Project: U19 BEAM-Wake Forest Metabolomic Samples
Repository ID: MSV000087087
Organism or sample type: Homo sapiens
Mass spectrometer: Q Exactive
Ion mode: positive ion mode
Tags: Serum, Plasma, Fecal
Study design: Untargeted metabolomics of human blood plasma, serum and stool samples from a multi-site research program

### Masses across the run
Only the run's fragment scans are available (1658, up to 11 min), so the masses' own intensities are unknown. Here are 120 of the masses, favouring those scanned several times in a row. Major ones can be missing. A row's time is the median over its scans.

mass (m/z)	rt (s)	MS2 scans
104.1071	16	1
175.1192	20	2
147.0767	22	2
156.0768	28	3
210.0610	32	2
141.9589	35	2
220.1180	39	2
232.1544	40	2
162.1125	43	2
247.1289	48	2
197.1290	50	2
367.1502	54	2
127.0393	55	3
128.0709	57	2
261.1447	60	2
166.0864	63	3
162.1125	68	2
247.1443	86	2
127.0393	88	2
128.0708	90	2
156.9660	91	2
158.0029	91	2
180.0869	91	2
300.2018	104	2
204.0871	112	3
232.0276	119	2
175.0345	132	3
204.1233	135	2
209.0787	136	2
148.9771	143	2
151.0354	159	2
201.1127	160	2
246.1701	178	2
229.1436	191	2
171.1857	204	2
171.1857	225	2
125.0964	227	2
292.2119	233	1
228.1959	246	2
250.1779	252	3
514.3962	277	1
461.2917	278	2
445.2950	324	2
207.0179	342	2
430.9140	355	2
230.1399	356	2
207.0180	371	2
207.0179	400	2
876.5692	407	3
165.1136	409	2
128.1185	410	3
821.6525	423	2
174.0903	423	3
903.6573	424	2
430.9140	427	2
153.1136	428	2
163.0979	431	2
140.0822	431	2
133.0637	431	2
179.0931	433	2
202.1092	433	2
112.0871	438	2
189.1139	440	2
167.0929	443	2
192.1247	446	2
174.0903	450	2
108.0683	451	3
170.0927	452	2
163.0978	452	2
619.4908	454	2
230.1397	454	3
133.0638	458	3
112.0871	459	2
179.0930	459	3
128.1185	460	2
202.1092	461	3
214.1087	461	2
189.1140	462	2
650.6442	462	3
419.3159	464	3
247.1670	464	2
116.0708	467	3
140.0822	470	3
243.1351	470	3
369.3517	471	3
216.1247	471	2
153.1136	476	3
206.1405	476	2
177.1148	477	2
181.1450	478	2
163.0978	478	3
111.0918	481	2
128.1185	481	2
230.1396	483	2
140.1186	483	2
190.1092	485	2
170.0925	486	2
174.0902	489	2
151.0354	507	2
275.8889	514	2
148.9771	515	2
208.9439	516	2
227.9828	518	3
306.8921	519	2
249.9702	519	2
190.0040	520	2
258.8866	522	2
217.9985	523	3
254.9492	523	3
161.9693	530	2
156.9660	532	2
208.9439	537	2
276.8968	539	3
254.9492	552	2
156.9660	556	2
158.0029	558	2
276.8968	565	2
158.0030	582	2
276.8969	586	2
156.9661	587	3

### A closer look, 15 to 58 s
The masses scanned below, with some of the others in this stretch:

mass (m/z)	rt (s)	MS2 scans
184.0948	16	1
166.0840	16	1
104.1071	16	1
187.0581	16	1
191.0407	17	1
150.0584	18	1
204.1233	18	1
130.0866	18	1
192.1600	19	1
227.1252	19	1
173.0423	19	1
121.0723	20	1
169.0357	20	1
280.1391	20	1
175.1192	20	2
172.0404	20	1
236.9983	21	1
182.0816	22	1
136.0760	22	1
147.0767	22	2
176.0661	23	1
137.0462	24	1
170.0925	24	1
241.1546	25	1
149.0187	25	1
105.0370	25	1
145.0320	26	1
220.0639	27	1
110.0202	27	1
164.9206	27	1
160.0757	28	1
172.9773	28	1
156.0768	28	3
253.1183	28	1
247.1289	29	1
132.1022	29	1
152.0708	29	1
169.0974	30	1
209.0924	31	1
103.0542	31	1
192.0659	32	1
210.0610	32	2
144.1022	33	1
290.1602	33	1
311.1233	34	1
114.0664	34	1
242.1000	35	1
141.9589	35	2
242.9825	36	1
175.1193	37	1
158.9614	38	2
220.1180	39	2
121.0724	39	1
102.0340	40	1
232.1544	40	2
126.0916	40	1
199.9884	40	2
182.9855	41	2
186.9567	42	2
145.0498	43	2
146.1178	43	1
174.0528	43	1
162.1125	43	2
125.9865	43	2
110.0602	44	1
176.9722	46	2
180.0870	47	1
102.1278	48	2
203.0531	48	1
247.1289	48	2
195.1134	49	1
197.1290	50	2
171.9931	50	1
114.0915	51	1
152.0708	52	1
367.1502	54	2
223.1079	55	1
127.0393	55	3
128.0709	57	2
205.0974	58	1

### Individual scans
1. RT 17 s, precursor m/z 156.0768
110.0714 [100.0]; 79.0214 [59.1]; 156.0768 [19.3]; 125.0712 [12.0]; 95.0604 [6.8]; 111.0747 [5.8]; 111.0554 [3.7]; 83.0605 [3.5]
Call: Assigned product ions: 110.0714 C5H8N3+, 95.0604 C5H7N2+. Likely histidine, NC(Cc1c[nH]cn1)C(=O)O (C6H9N3O2, [M+H]+). (p = 0.90). Class: Carboxylic acids and derivatives.
Ranked candidates for C6H9N3O2 [M+H]+: histidine, NC(Cc1c[nH]cn1)C(=O)O (90%); other (10%)

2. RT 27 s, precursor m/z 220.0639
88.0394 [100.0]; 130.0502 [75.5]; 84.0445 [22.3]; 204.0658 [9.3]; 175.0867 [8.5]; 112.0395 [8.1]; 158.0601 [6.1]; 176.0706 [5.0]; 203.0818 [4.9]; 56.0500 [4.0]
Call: Assigned product ions: 130.0502 C5H8NO3+, 112.0395 C5H6NO2+, 88.0394 C3H6NO2+, 84.0445 C4H6NO+. C8H14NO4S+; most likely C8H13NO4S as [M+H]+. No structure assigned. (p = 0.98). Class: Carboxylic acids and derivatives.
Ranked candidates for C8H13NO4S [M+H]+: N-acetyl-S-(1Z)-propenyl-cysteine-sulfoxide, CC=CS(=O)CC(NC(C)=O)C(=O)O (19%); other (81%)

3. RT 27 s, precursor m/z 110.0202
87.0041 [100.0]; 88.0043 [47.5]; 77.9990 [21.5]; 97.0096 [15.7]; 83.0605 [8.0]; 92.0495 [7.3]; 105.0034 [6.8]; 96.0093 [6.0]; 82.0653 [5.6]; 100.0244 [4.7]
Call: Reads as inorganic or metal-containing ion. (p = 0.91)

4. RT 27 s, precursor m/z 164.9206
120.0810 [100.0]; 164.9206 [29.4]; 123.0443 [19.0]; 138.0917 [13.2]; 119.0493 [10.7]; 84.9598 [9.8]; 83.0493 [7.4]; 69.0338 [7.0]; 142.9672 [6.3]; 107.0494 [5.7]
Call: Unassigned.

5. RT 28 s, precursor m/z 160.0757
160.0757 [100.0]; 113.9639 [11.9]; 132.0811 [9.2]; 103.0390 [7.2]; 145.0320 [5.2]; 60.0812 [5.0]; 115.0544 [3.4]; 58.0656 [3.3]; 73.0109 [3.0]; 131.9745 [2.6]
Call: Fragments: 132.0811 C9H10N+, 115.0544 C9H7+. C10H10NO+; most likely C10H9NO as [M+H]+. No structure assigned.

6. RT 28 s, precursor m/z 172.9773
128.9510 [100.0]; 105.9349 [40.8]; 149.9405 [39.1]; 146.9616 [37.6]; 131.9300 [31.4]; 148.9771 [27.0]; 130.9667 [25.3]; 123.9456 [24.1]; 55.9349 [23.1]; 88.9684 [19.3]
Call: Reads as inorganic or metal-containing ion. (p = 0.80)

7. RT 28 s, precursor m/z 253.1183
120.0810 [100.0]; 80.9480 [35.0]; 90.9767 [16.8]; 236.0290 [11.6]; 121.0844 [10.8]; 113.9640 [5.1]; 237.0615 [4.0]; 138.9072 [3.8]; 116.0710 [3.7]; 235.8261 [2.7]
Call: Likely H-Phe-Ser-OH, NC(Cc1ccccc1)C(=O)NC(CO)C(=O)O or a close isomer (C12H16N2O4, [M+H]+). (p = 0.72) Class: Carboxylic acids and derivatives.

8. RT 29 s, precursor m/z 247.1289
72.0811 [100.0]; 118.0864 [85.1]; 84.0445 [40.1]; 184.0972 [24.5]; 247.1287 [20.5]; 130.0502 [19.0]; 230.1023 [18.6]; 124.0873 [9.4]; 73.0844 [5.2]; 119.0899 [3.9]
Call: Likely gamma-glutamylvaline, CC(C)C(NC(=O)CCC(N)C(=O)O)C(=O)O (C10H18N2O5, [M+H]+). (p = 0.70). Class: Carboxylic acids and derivatives.
Ranked candidates for C10H18N2O5 [M+H]+: gamma-glutamylvaline, CC(C)C(NC(=O)CCC(N)C(=O)O)C(=O)O (70%); 2-amino-5-[[(1S)-1-carboxybutyl]amino]-5-oxopentanoic acid, CCCC(NC(=O)CCC(N)C(=O)O)C(=O)O (4%); other (26%)

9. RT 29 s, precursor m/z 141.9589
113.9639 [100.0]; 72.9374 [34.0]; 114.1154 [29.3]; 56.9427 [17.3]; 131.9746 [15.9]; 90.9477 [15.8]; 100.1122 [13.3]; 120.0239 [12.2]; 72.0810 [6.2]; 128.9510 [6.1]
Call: Reads as inorganic or metal-containing ion. (p = 0.80)

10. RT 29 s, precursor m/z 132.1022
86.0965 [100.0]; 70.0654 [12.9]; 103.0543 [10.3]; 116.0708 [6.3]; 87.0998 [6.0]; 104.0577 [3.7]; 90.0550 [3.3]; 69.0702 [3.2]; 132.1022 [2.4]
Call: Peaks explained: 116.0708 C5H10NO2+, 86.0965 C5H12N+, 70.0654 C4H8N+. [M+H]+ of C6H13NO2; a weak lead is Leucine, CC(C)CC(N)C(=O)O or something close to it. (p = 0.69) Class: Carboxylic acids and derivatives.

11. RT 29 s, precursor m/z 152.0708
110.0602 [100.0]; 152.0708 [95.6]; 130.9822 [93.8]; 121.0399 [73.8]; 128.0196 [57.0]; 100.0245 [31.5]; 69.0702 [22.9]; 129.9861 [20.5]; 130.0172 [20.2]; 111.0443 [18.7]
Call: Assigned product ions: 111.0443 C6H7O2+, 110.0602 C6H8NO+, 69.0702 C5H9+. Tentatively Acetaminophen, CC(=O)Nc1ccc(O)cc1 (C8H9NO2, [M+H]+). Much of the strong signal is not assigned to this ion.

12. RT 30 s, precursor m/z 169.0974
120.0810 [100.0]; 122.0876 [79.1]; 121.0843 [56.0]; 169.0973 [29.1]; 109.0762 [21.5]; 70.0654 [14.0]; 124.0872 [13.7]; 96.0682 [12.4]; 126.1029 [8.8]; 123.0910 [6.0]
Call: Comes out with scan 11, and together they fit one molecule, C8H9NO2, as [M+H]+ there and [M+NH4]+ here. That would make the ion C8H13N2O2+.

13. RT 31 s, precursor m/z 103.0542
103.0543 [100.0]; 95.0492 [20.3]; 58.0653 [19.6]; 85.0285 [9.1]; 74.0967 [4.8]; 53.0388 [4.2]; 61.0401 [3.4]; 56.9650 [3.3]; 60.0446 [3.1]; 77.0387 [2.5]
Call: Best ion formula, uncertain: C8H7+. This ion alone may not settle the call.

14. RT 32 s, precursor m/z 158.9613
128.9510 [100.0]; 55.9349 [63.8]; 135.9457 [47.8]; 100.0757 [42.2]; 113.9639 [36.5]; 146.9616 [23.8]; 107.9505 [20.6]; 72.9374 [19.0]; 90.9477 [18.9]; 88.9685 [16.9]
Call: Reads as salt cluster ion. (p = 0.80)

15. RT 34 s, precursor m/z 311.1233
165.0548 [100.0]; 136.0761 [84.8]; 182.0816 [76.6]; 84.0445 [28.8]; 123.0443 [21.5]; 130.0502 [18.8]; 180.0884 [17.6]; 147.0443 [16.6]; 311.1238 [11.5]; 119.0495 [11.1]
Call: Peaks explained: 182.0816 C9H12NO3+, 165.0548 C9H9O3+, 136.0761 C8H10NO+, 84.0445 C4H6NO+. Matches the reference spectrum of Glutamyltyrosine. Formula C14H18N2O6, ion [M+H]+, structure NC(CCC(O)=NC(Cc1ccc(O)cc1)C(=O)O)C(=O)O. Compound class: Organic acids and derivatives / Carboxylic acids and derivatives.

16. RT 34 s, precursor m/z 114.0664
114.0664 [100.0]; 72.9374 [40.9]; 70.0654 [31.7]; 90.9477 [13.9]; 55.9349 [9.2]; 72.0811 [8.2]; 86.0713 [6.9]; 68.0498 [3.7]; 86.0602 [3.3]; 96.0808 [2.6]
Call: Best ion formula, uncertain: C4H8N3O+.

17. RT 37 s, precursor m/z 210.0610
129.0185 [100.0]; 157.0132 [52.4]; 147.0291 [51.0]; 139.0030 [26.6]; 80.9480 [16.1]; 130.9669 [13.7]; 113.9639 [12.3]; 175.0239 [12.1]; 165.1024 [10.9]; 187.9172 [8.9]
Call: Assigned ions: 157.0132 C6H5O5+, 147.0291 C5H7O5+, 129.0185 C5H5O4+. Likely Citric acid, O=C(O)CC(O)(CC(=O)O)C(=O)O (C6H8O7, [M+NH4]+). (p = 0.88). Class: Carboxylic acids and derivatives.
Ranked candidates for C6H8O7 [M+NH4]+: Citric acid, O=C(O)CC(O)(CC(=O)O)C(=O)O (88%); other (12%)

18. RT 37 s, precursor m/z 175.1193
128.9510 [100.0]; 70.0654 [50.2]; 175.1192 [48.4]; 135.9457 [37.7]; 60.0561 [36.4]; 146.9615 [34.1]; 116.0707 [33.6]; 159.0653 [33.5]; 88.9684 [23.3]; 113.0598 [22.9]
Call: Fragments: 116.0707 C5H10NO2+, 70.0654 C4H8N+. Ion formula C6H15N4O2+; adduct and structure open. Much of the strong signal is not assigned to this ion.

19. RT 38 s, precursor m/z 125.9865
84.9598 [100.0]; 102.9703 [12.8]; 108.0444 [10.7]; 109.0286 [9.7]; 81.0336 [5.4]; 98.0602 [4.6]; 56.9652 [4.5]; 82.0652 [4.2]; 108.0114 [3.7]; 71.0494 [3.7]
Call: Reads as calcium adduct ion (CaC3H4NO2+). (p = 0.65)

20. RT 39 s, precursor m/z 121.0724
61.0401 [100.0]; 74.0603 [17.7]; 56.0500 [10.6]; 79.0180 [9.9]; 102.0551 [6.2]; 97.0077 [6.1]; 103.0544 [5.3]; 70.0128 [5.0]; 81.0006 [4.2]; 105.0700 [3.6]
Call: Best ion formula, uncertain: C2H9N4O2+. (p = 0.90)

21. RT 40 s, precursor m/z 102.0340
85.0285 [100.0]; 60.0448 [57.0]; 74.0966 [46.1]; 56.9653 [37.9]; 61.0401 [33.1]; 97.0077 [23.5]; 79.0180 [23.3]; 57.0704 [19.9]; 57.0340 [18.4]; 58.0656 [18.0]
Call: Unknown.

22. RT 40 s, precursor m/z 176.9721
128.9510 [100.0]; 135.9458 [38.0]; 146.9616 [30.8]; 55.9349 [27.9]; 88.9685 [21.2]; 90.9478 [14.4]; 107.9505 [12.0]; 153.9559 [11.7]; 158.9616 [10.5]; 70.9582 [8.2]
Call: Reads as inorganic or metal-containing ion. (p = 0.80)

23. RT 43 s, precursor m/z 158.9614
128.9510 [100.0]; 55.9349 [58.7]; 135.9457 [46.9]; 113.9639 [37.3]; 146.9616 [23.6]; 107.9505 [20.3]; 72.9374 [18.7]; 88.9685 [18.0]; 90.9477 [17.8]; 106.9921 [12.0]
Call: Reads as salt cluster ion. (p = 0.80)

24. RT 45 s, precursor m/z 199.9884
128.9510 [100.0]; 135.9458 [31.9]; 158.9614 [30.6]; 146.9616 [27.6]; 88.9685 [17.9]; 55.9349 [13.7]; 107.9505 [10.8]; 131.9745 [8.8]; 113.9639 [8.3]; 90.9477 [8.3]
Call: Reads as inorganic or metal-containing ion. (p = 0.80)

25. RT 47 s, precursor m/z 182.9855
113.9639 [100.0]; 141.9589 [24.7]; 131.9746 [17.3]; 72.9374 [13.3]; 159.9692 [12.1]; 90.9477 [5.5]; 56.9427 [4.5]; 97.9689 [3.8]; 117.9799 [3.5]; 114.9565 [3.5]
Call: Reads as inorganic or metal-containing ion. (p = 0.80)

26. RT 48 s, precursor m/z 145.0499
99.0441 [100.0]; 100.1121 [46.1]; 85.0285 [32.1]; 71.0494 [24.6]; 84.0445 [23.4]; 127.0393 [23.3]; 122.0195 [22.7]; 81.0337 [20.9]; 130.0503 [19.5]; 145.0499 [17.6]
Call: Losses from the precursor: H2O to 127.0393, CH2O2 to 99.0441, C2H4O2 to 85.0285, C2H2O3 to 71.0494. By mass alone: 127.0393 C6H7O3+, 99.0441 C5H7O2+, 85.0285 C4H5O2+, 84.0445 C4H6NO+, 71.0494 C4H7O+.

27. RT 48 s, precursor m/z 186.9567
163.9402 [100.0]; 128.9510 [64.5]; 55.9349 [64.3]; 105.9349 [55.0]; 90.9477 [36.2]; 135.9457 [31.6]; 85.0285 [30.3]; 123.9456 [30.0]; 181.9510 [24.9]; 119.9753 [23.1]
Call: Reads as inorganic or metal-containing ion. (p = 0.80)

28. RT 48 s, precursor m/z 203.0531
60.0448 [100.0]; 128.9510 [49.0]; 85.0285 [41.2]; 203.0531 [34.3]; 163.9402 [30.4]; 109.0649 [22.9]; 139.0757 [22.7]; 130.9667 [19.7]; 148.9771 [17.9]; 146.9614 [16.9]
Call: By mass alone: 85.0285 C4H5O2+, 60.0448 C2H6NO+.

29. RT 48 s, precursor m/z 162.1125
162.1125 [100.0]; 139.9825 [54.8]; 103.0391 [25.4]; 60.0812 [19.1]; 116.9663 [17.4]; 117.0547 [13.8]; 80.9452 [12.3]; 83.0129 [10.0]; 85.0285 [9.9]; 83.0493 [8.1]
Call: Peaks explained: 117.0547 C5H9O3+, 103.0391 C4H7O3+, 85.0285 C4H5O2+, 83.0493 C5H7O+, 83.0129 C4H3O2+, 60.0812 C3H10N+. Ion formula C7H16NO3+; adduct and structure open. (p = 0.92)

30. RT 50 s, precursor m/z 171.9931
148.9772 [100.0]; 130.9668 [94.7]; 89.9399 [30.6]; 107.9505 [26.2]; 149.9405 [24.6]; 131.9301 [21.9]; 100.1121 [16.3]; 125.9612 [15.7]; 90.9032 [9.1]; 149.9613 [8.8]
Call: Reads as inorganic or metal-containing ion. (p = 0.80)

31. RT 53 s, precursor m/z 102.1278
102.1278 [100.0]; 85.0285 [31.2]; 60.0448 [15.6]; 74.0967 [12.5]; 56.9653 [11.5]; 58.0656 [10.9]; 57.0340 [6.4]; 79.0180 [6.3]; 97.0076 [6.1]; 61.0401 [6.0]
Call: Assigned product ions: 74.0967 C4H12N+, 58.0656 C3H8N+. C6H16N+; most likely C6H15N as [M+H]+. No structure assigned.

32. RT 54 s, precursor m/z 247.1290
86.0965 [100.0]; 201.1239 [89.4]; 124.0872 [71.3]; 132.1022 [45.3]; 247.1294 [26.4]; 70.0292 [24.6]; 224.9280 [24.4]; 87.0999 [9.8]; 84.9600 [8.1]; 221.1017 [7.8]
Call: C10H19N2O5+; most likely C10H18N2O5 as [M+H]+. No structure assigned. This scan alone may not settle the call. (p = 0.93)

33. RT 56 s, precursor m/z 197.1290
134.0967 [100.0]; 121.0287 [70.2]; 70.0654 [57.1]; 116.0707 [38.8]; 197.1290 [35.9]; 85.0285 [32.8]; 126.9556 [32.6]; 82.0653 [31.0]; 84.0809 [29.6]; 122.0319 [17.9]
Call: Fragment formulas: 134.0967 C9H12N+, 70.0654 C4H8N+. C10H17N2O2+; most likely C10H16N2O2 as [M+H]+. No structure assigned. (p = 0.70)

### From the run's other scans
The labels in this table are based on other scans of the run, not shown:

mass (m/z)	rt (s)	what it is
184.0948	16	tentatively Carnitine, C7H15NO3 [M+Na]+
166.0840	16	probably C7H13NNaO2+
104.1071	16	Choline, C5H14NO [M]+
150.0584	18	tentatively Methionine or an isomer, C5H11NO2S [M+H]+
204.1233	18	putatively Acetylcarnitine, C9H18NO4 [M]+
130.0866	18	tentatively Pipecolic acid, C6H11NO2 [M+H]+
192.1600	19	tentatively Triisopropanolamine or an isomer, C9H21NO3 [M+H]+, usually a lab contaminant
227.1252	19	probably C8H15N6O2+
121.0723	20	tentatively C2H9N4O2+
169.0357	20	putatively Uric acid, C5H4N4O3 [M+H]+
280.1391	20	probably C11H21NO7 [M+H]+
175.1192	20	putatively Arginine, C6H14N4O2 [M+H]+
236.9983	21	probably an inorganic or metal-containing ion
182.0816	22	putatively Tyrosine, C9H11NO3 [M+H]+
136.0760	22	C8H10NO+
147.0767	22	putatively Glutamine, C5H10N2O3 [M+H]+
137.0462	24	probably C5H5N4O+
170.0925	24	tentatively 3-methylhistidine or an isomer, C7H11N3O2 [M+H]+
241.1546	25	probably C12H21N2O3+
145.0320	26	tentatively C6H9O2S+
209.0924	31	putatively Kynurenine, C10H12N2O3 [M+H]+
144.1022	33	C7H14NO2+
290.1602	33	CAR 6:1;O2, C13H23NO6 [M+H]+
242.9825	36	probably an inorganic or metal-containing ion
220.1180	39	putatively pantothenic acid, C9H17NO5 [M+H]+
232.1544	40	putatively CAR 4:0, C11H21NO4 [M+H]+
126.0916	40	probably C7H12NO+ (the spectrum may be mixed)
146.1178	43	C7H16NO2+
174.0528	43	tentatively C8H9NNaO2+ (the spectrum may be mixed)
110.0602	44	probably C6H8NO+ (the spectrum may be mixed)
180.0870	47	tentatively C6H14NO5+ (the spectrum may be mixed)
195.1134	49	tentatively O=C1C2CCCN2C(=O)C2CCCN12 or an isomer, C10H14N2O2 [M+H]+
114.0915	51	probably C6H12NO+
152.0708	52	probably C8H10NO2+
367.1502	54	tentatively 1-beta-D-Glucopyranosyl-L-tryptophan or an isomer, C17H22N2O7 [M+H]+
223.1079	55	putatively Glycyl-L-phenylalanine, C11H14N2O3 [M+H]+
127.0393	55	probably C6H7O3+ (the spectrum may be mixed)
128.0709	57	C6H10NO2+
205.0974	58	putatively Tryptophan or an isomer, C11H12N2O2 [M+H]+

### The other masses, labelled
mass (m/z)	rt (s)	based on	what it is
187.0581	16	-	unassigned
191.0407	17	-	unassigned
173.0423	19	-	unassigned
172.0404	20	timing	probably [M+Na]+ of the molecule that gives 150.0584 (tentatively Methionine or an isomer)
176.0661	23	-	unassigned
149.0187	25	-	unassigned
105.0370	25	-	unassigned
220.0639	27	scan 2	probably C8H13NO4S [M+H]+
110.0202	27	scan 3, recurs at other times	probably an inorganic or metal-containing ion (perhaps background, or a peak's tail)
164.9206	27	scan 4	unassigned
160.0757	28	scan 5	probably C10H9NO [M+H]+
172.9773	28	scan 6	probably an inorganic or metal-containing ion
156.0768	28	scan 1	likely histidine, C6H9N3O2 [M+H]+
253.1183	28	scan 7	likely H-Phe-Ser-OH or an isomer, C12H16N2O4 [M+H]+
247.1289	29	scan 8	likely gamma-glutamylvaline, C10H18N2O5 [M+H]+
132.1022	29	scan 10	tentatively Leucine or an isomer, C6H13NO2 [M+H]+
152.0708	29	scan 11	tentatively Acetaminophen, C8H9NO2 [M+H]+ (the spectrum may be mixed)
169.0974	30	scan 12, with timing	probably [M+NH4]+ of the molecule that gives 152.0708 (tentatively Acetaminophen)
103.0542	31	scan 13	tentatively C8H7+
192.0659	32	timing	probably [M+H-NH3]+ of the molecule that gives 209.0924 (putatively Kynurenine)
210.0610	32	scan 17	likely Citric acid, C6H8O7 [M+NH4]+
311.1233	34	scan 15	putatively Glutamyltyrosine, C14H18N2O6 [M+H]+
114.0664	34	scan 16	tentatively C4H8N3O+
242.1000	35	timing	probably [M+Na]+ of the molecule that gives 220.1180 (putatively pantothenic acid)
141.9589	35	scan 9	probably an inorganic or metal-containing ion
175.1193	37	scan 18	probably C6H15N4O2+ (the spectrum may be mixed)
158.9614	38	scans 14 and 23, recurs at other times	probably a salt cluster ion (perhaps background, or a peak's tail)
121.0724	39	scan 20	tentatively C2H9N4O2+
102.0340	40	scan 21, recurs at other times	unassigned (perhaps background, or a peak's tail)
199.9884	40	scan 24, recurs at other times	probably an inorganic or metal-containing ion (perhaps background, or a peak's tail)
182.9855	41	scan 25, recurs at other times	probably an inorganic or metal-containing ion (perhaps background, or a peak's tail)
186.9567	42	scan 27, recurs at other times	probably an inorganic or metal-containing ion (perhaps background, or a peak's tail)
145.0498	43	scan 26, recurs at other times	unassigned (perhaps background, or a peak's tail)
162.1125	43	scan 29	C7H16NO3+
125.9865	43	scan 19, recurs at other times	probably a calcium adduct ion (perhaps background, or a peak's tail)
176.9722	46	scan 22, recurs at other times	probably an inorganic or metal-containing ion (perhaps background, or a peak's tail)
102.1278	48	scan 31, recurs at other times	probably C6H15N [M+H]+ (perhaps background, or a peak's tail)
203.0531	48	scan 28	unassigned
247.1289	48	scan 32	probably C10H18N2O5 [M+H]+
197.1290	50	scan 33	probably C10H16N2O2 [M+H]+
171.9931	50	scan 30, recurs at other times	probably an inorganic or metal-containing ion (perhaps background, or a peak's tail)

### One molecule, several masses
- At 18 s, 2 masses probably come from one molecule, tentatively Methionine or an isomer (C5H11NO2S): 150.0584 [M+H]+ and 172.0404 [M+Na]+.
- At 29 s, 2 masses probably come from one molecule, tentatively Acetaminophen (C8H9NO2): 152.0708 [M+H]+ and 169.0974 [M+NH4]+.
- At 31 s, 2 masses probably come from one molecule, putatively Kynurenine (C10H12N2O3): 209.0924 [M+H]+ and 192.0659 [M+H-NH3]+.
- At 39 s, 2 masses probably come from one molecule, putatively pantothenic acid (C9H17NO5): 220.1180 [M+H]+ and 242.1000 [M+Na]+.